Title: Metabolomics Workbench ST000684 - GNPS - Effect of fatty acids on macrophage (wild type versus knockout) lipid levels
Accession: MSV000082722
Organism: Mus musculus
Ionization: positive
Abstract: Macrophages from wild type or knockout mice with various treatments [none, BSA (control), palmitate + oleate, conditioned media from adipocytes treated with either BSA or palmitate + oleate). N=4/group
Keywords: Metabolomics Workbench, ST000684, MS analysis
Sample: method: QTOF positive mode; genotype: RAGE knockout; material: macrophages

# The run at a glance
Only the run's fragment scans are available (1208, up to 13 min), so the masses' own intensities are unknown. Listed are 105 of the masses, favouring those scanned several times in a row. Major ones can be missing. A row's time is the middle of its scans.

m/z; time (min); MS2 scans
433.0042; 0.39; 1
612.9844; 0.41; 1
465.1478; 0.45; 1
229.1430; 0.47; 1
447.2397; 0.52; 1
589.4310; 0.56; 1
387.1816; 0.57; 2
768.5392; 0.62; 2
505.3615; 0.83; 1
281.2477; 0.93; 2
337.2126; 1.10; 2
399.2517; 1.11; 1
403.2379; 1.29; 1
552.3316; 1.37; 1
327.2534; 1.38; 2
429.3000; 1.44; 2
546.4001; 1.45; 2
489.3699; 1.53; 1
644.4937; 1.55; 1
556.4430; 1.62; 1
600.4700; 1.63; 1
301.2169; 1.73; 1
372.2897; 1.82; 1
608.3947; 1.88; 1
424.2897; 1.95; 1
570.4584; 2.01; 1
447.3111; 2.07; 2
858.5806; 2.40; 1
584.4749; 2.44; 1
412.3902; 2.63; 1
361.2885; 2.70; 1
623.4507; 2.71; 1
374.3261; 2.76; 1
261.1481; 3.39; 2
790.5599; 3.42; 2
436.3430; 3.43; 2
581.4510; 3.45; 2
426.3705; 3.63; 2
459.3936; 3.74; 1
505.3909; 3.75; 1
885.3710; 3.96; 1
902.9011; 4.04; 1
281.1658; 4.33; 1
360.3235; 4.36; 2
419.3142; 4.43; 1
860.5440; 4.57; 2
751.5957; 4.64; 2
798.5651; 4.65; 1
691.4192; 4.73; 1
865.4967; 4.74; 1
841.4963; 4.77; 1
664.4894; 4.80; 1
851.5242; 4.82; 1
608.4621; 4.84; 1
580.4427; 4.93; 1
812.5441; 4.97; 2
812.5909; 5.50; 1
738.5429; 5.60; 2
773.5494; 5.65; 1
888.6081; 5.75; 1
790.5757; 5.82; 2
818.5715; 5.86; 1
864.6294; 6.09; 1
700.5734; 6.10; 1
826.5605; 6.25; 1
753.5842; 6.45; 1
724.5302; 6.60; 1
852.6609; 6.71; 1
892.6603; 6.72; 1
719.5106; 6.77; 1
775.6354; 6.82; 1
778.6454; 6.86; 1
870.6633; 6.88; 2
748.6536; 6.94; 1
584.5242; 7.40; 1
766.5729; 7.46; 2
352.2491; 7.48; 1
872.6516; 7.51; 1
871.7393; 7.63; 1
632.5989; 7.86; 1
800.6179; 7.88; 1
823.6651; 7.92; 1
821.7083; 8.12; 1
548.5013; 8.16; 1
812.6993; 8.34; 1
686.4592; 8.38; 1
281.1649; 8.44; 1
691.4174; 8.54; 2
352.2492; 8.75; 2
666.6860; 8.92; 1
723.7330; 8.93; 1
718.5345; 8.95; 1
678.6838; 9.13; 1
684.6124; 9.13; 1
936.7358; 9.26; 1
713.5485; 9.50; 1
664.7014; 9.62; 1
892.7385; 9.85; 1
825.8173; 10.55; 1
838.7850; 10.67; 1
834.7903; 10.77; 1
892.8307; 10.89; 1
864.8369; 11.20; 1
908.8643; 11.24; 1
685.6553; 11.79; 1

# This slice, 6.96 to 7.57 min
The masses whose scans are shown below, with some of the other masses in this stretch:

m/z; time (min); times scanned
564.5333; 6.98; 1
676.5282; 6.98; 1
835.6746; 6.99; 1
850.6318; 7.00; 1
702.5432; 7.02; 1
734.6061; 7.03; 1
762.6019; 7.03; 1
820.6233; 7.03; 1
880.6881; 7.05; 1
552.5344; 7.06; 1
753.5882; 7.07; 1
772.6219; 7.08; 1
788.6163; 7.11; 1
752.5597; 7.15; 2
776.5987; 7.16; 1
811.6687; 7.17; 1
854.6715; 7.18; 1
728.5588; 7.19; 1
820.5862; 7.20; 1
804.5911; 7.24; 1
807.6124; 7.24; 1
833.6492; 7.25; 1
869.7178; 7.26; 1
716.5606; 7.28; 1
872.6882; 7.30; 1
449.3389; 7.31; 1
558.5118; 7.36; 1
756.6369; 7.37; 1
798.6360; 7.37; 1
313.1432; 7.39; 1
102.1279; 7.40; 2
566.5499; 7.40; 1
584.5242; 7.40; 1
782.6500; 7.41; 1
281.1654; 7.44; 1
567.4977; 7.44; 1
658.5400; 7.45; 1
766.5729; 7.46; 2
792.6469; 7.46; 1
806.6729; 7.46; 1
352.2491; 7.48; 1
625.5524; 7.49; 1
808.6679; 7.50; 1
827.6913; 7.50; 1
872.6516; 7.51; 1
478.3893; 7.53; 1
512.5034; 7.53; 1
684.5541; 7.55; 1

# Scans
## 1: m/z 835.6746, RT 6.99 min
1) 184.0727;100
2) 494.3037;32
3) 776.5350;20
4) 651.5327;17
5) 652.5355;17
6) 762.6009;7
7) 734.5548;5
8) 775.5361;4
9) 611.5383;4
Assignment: Tentatively the lipid SM 44:5;O2 (C49H91N2O6P, [M+H]+). This scan alone may not settle the call.
Peak assignments:
- 494.3037: C27H45NO5P+
- 184.0727: C5H15NO4P+

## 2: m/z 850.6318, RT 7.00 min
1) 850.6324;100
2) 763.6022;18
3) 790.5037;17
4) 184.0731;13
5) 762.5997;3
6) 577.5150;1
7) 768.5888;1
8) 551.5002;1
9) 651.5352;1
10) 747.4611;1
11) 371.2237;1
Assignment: Best ion formula, uncertain: C49H89NO8P+.
Peak assignments:
- 850.6324: C49H89NO8P+ (precursor)
- 768.5888: C44H83NO7P+ (C5H6O lost)
- 551.5002: C35H67O4+
- 184.0731: C5H15NO4P+

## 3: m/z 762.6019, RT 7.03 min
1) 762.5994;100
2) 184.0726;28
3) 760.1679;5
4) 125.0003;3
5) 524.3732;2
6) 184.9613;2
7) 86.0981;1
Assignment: Fragments are those of a phosphatidylcholine. Mass fits PC 34:0, C42H84NO8P, as [M+H]+.
Peak assignments:
- 762.5994: C42H85NO8P+ (precursor)
- 524.3732: C26H55NO7P+
- 184.0726: C5H15NO4P+
- 125.0003: C2H6O4P+

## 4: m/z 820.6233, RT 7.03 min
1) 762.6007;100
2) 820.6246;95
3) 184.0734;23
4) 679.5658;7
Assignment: Best ion formula, uncertain: C48H87NO7P+. This scan alone may not settle the call.

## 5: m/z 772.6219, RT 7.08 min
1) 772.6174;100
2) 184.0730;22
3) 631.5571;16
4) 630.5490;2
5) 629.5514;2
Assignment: [M+H]+ of PC O-36:2, C44H86NO7P (rule-based lipid annotation).
Peak assignments:
- 772.6174: C44H87NO7P+ (precursor)
- 629.5514: C41H73O4+
- 184.0730: C5H15NO4P+

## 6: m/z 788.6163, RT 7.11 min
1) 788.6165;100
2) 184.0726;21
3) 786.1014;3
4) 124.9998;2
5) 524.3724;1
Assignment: [M+H]+ of PC 36:1, C44H86NO8P (rule-based lipid annotation). Sum composition; the individual chains are not resolved.
Peak assignments:
- 788.6165: C44H87NO8P+ (precursor)
- 524.3724: C26H55NO7P+
- 184.0726: C5H15NO4P+
- 124.9998: C2H6O4P+

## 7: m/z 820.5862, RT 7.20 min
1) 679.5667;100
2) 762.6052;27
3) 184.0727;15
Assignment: Best ion formula, uncertain: C47H83NO8P+. Class: Glycerophospholipids.
Peak assignments:
- 679.5667: C45H75O4+
- 184.0727: C5H15NO4P+

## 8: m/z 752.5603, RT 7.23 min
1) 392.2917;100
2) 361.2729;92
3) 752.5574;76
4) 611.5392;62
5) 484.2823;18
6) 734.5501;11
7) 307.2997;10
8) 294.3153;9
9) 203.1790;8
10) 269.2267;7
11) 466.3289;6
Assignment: Lipid PE O-38:5 (C43H78NO7P, [M+H]+); chains and positions are not fixed.
Peak assignments:
- 752.5574: C43H79NO7P+ (precursor)
- 734.5501: C43H77NO6P+ (H2O lost)
- 611.5392: C41H71O3+
- 484.2823: C25H43NO6P+
- 466.3289: C23H49NO6P+
- 361.2729: C23H37O3+
- 307.2997: C21H39O+
- 294.3153: C20H40N+
- 269.2267: C20H29+
- 203.1790: C15H23+

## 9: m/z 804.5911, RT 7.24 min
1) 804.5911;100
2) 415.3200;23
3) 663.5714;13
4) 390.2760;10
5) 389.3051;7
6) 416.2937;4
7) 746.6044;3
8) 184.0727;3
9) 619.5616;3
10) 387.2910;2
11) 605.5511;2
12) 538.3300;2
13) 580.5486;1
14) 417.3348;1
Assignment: The ion is C47H83NO7P+. Class: Glycerophospholipids.
Peak assignments:
- 804.5911: C47H83NO7P+ (precursor)
- 663.5714: C45H75O3+
- 605.5511: C39H73O4+
- 580.5486: C40H70NO+
- 538.3300: C29H49NO6P+
- 417.3348: C27H45O3+
- 415.3200: C27H43O3+
- 389.3051: C25H41O3+
- 387.2910: C25H39O3+
- 184.0727: C5H15NO4P+

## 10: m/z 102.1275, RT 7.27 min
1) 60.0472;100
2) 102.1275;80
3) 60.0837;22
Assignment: Best ion formula, uncertain: C6H16N+.

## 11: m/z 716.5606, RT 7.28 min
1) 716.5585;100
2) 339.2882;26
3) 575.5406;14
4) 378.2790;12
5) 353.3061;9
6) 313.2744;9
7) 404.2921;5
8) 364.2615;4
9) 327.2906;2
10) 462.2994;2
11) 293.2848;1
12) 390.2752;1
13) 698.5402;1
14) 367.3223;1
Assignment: Ion C40H79NO7P+, likely [M+H]+ of C40H78NO7P; structure open. Class: Glycerophospholipids.
Peak assignments:
- 716.5585: C40H79NO7P+ (precursor)
- 575.5406: C38H71O3+
- 462.2994: C23H45NO6P+
- 404.2921: C21H43NO4P+
- 390.2752: C20H41NO4P+
- 367.3223: C23H43O3+
- 353.3061: C22H41O3+
- 339.2882: C21H39O3+
- 327.2906: C20H39O3+
- 313.2744: C19H37O3+
- 293.2848: C20H37O+

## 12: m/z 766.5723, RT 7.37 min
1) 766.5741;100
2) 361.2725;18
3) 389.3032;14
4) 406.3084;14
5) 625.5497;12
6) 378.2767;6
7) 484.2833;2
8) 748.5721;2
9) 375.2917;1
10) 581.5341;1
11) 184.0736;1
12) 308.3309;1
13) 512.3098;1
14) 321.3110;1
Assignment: The ion is C44H81NO7P+. Class: Glycerophospholipids.
Peak assignments:
- 766.5741: C44H81NO7P+ (precursor)
- 512.3098: C27H47NO6P+
- 484.2833: C25H43NO6P+
- 389.3032: C25H41O3+
- 361.2725: C23H37O3+
- 308.3309: C21H42N+
- 184.0736: C5H15NO4P+

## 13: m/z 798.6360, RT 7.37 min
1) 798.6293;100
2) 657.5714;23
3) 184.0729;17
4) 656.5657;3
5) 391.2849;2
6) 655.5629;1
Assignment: Lipid: PC O-38:3 (C46H88NO7P, [M+H]+). Only the total of carbons and double bonds is known.
Peak assignments:
- 798.6293: C46H89NO7P+ (precursor)
- 655.5629: C43H75O4+
- 391.2849: C24H39O4+
- 184.0729: C5H15NO4P+

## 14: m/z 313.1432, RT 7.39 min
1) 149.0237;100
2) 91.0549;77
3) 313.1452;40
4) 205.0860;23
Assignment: Likely Benzyl butyl phthalate, CCCCOC(=O)c1ccccc1C(=O)OCc1ccccc1 or a close isomer (C19H20O4, [M+H]+). Class: Benzene and substituted derivatives.
Peak assignments:
- 313.1452: C19H21O4+ (precursor)
- 205.0860: C12H13O3+
- 149.0237: C8H5O3+
- 91.0549: C7H7+
Possible structures for C19H20O4 [M+H]+ (probability):
- Benzyl butyl phthalate, CCCCOC(=O)c1ccccc1C(=O)OCc1ccccc1: 0.45
- not listed: 0.55

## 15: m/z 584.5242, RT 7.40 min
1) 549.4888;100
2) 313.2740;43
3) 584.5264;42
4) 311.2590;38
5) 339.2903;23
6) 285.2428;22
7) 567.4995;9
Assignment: DG 32:1, C35H66O5, [M+NH4]+; diacylglycerol by its class-specific fragments. Sum composition; the individual chains are not resolved.
Peak assignments:
- 584.5264: C35H70NO5+ (precursor)
- 567.4995: C35H67O5+ (NH3 lost)
- 549.4888: C35H65O4+ (H2O + NH3 lost)
- 339.2903: C21H39O3+
- 313.2740: C19H37O3+
- 311.2590: C19H35O3+
- 285.2428: C17H33O3+

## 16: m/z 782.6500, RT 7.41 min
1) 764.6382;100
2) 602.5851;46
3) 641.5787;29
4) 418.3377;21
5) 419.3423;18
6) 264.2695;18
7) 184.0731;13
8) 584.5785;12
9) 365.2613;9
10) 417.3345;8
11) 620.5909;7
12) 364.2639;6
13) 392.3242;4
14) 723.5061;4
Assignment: Ion C46H88NO8+, likely [M+H]+ of C46H87NO8; structure open. Class: Sphingolipids.
Peak assignments:
- 764.6382: C46H86NO7+ (H2O lost)
- 602.5851: C40H76NO2+
- 584.5785: C40H74NO+
- 417.3345: C27H45O3+
- 364.2639: C25H34NO+
- 264.2695: C18H34N+

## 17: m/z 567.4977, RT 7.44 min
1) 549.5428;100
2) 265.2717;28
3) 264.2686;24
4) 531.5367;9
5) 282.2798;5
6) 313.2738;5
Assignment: Comes out with scan 15, and together they fit one molecule, C35H66O5, as [M+NH4]+ there and [M+H]+ here. So this ion is probably C35H67O5+.

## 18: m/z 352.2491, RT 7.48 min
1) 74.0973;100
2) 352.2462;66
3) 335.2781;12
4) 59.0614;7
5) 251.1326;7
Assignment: The ion is C20H34NO4+. This scan alone may not settle the call.
Peak assignments:
- 352.2462: C20H34NO4+ (precursor)
- 74.0973: C4H12N+

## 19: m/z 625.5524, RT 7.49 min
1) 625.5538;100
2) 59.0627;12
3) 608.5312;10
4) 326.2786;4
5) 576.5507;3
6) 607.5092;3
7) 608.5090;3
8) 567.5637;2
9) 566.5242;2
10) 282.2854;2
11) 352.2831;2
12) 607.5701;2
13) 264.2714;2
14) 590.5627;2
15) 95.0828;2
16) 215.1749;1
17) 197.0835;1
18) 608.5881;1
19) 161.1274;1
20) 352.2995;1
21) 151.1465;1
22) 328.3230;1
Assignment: Best ion formula, uncertain: C37H73N2O5+.

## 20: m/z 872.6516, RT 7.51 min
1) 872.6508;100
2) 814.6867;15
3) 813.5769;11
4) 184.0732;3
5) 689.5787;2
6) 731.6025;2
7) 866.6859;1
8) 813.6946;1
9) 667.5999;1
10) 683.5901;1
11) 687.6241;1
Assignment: The ion is C50H92NNaO7P+.

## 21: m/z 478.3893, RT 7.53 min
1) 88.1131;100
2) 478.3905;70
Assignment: The ion is C29H52NO4+. Class: Steroids and steroid derivatives. This scan alone may not settle the call.
Peak assignments:
- 478.3905: C29H52NO4+ (precursor)
- 88.1131: C5H14N+

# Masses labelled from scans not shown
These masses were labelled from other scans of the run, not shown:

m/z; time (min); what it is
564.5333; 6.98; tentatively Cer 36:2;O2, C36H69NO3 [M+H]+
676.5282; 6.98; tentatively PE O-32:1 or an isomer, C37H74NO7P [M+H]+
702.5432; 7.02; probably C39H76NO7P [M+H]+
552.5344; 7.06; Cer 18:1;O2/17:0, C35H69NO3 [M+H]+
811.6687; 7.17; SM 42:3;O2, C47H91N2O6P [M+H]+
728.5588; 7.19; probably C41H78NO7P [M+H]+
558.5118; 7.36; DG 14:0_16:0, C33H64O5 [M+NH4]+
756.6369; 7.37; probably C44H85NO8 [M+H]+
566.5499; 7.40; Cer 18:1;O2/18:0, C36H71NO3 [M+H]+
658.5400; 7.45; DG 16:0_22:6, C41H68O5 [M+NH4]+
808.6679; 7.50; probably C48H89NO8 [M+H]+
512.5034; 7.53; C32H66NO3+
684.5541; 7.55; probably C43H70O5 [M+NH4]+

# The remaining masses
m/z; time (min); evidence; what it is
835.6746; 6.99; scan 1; tentatively SM 44:5;O2, C49H91N2O6P [M+H]+
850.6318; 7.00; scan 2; tentatively C49H89NO8P+
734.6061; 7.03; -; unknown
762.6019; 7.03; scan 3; PC 34:0, C42H84NO8P [M+H]+
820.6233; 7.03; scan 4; tentatively C48H87NO7P+
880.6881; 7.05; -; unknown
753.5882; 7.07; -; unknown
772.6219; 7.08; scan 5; PC O-36:2, C44H86NO7P [M+H]+
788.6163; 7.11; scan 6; PC 36:1, C44H86NO8P [M+H]+
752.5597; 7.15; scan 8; PE O-38:5, C43H78NO7P [M+H]+
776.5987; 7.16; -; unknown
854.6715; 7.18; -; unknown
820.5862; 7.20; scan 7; tentatively C47H83NO8P+
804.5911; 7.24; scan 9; C47H83NO7P+
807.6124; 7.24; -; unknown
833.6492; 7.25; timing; probably [M+Na]+ of the molecule that gives 811.6687 (SM 42:3;O2)
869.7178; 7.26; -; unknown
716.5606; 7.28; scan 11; probably C40H78NO7P [M+H]+
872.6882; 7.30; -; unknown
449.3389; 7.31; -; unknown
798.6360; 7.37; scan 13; PC O-38:3, C46H88NO7P [M+H]+
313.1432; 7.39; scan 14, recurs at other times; likely Benzyl butyl phthalate or an isomer, C19H20O4 [M+H]+, usually a lab contaminant (perhaps background, or a peak's tail)
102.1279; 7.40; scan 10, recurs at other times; tentatively C6H16N+ (perhaps background, or a peak's tail)
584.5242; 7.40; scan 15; DG 32:1, C35H66O5 [M+NH4]+
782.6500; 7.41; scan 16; probably C46H87NO8 [M+H]+
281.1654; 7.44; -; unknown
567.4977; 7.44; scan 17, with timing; probably [M+H]+ of the molecule that gives 584.5242 (DG 32:1)
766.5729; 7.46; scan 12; C44H81NO7P+
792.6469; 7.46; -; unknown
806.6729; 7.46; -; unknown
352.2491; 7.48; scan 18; probably C20H34NO4+
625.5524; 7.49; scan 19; tentatively C37H73N2O5+
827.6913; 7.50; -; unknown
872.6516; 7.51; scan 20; probably C50H92NNaO7P+
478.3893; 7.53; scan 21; probably C29H52NO4+

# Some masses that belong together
- At 7.17 min, 2 masses probably come from one molecule, SM 42:3;O2 (C47H91N2O6P): 811.6687 [M+H]+ and 833.6492 [M+Na]+.
- At 7.40 min, 2 masses probably come from one molecule, DG 32:1 (C35H66O5): 584.5242 [M+NH4]+ and 567.4977 [M+H]+.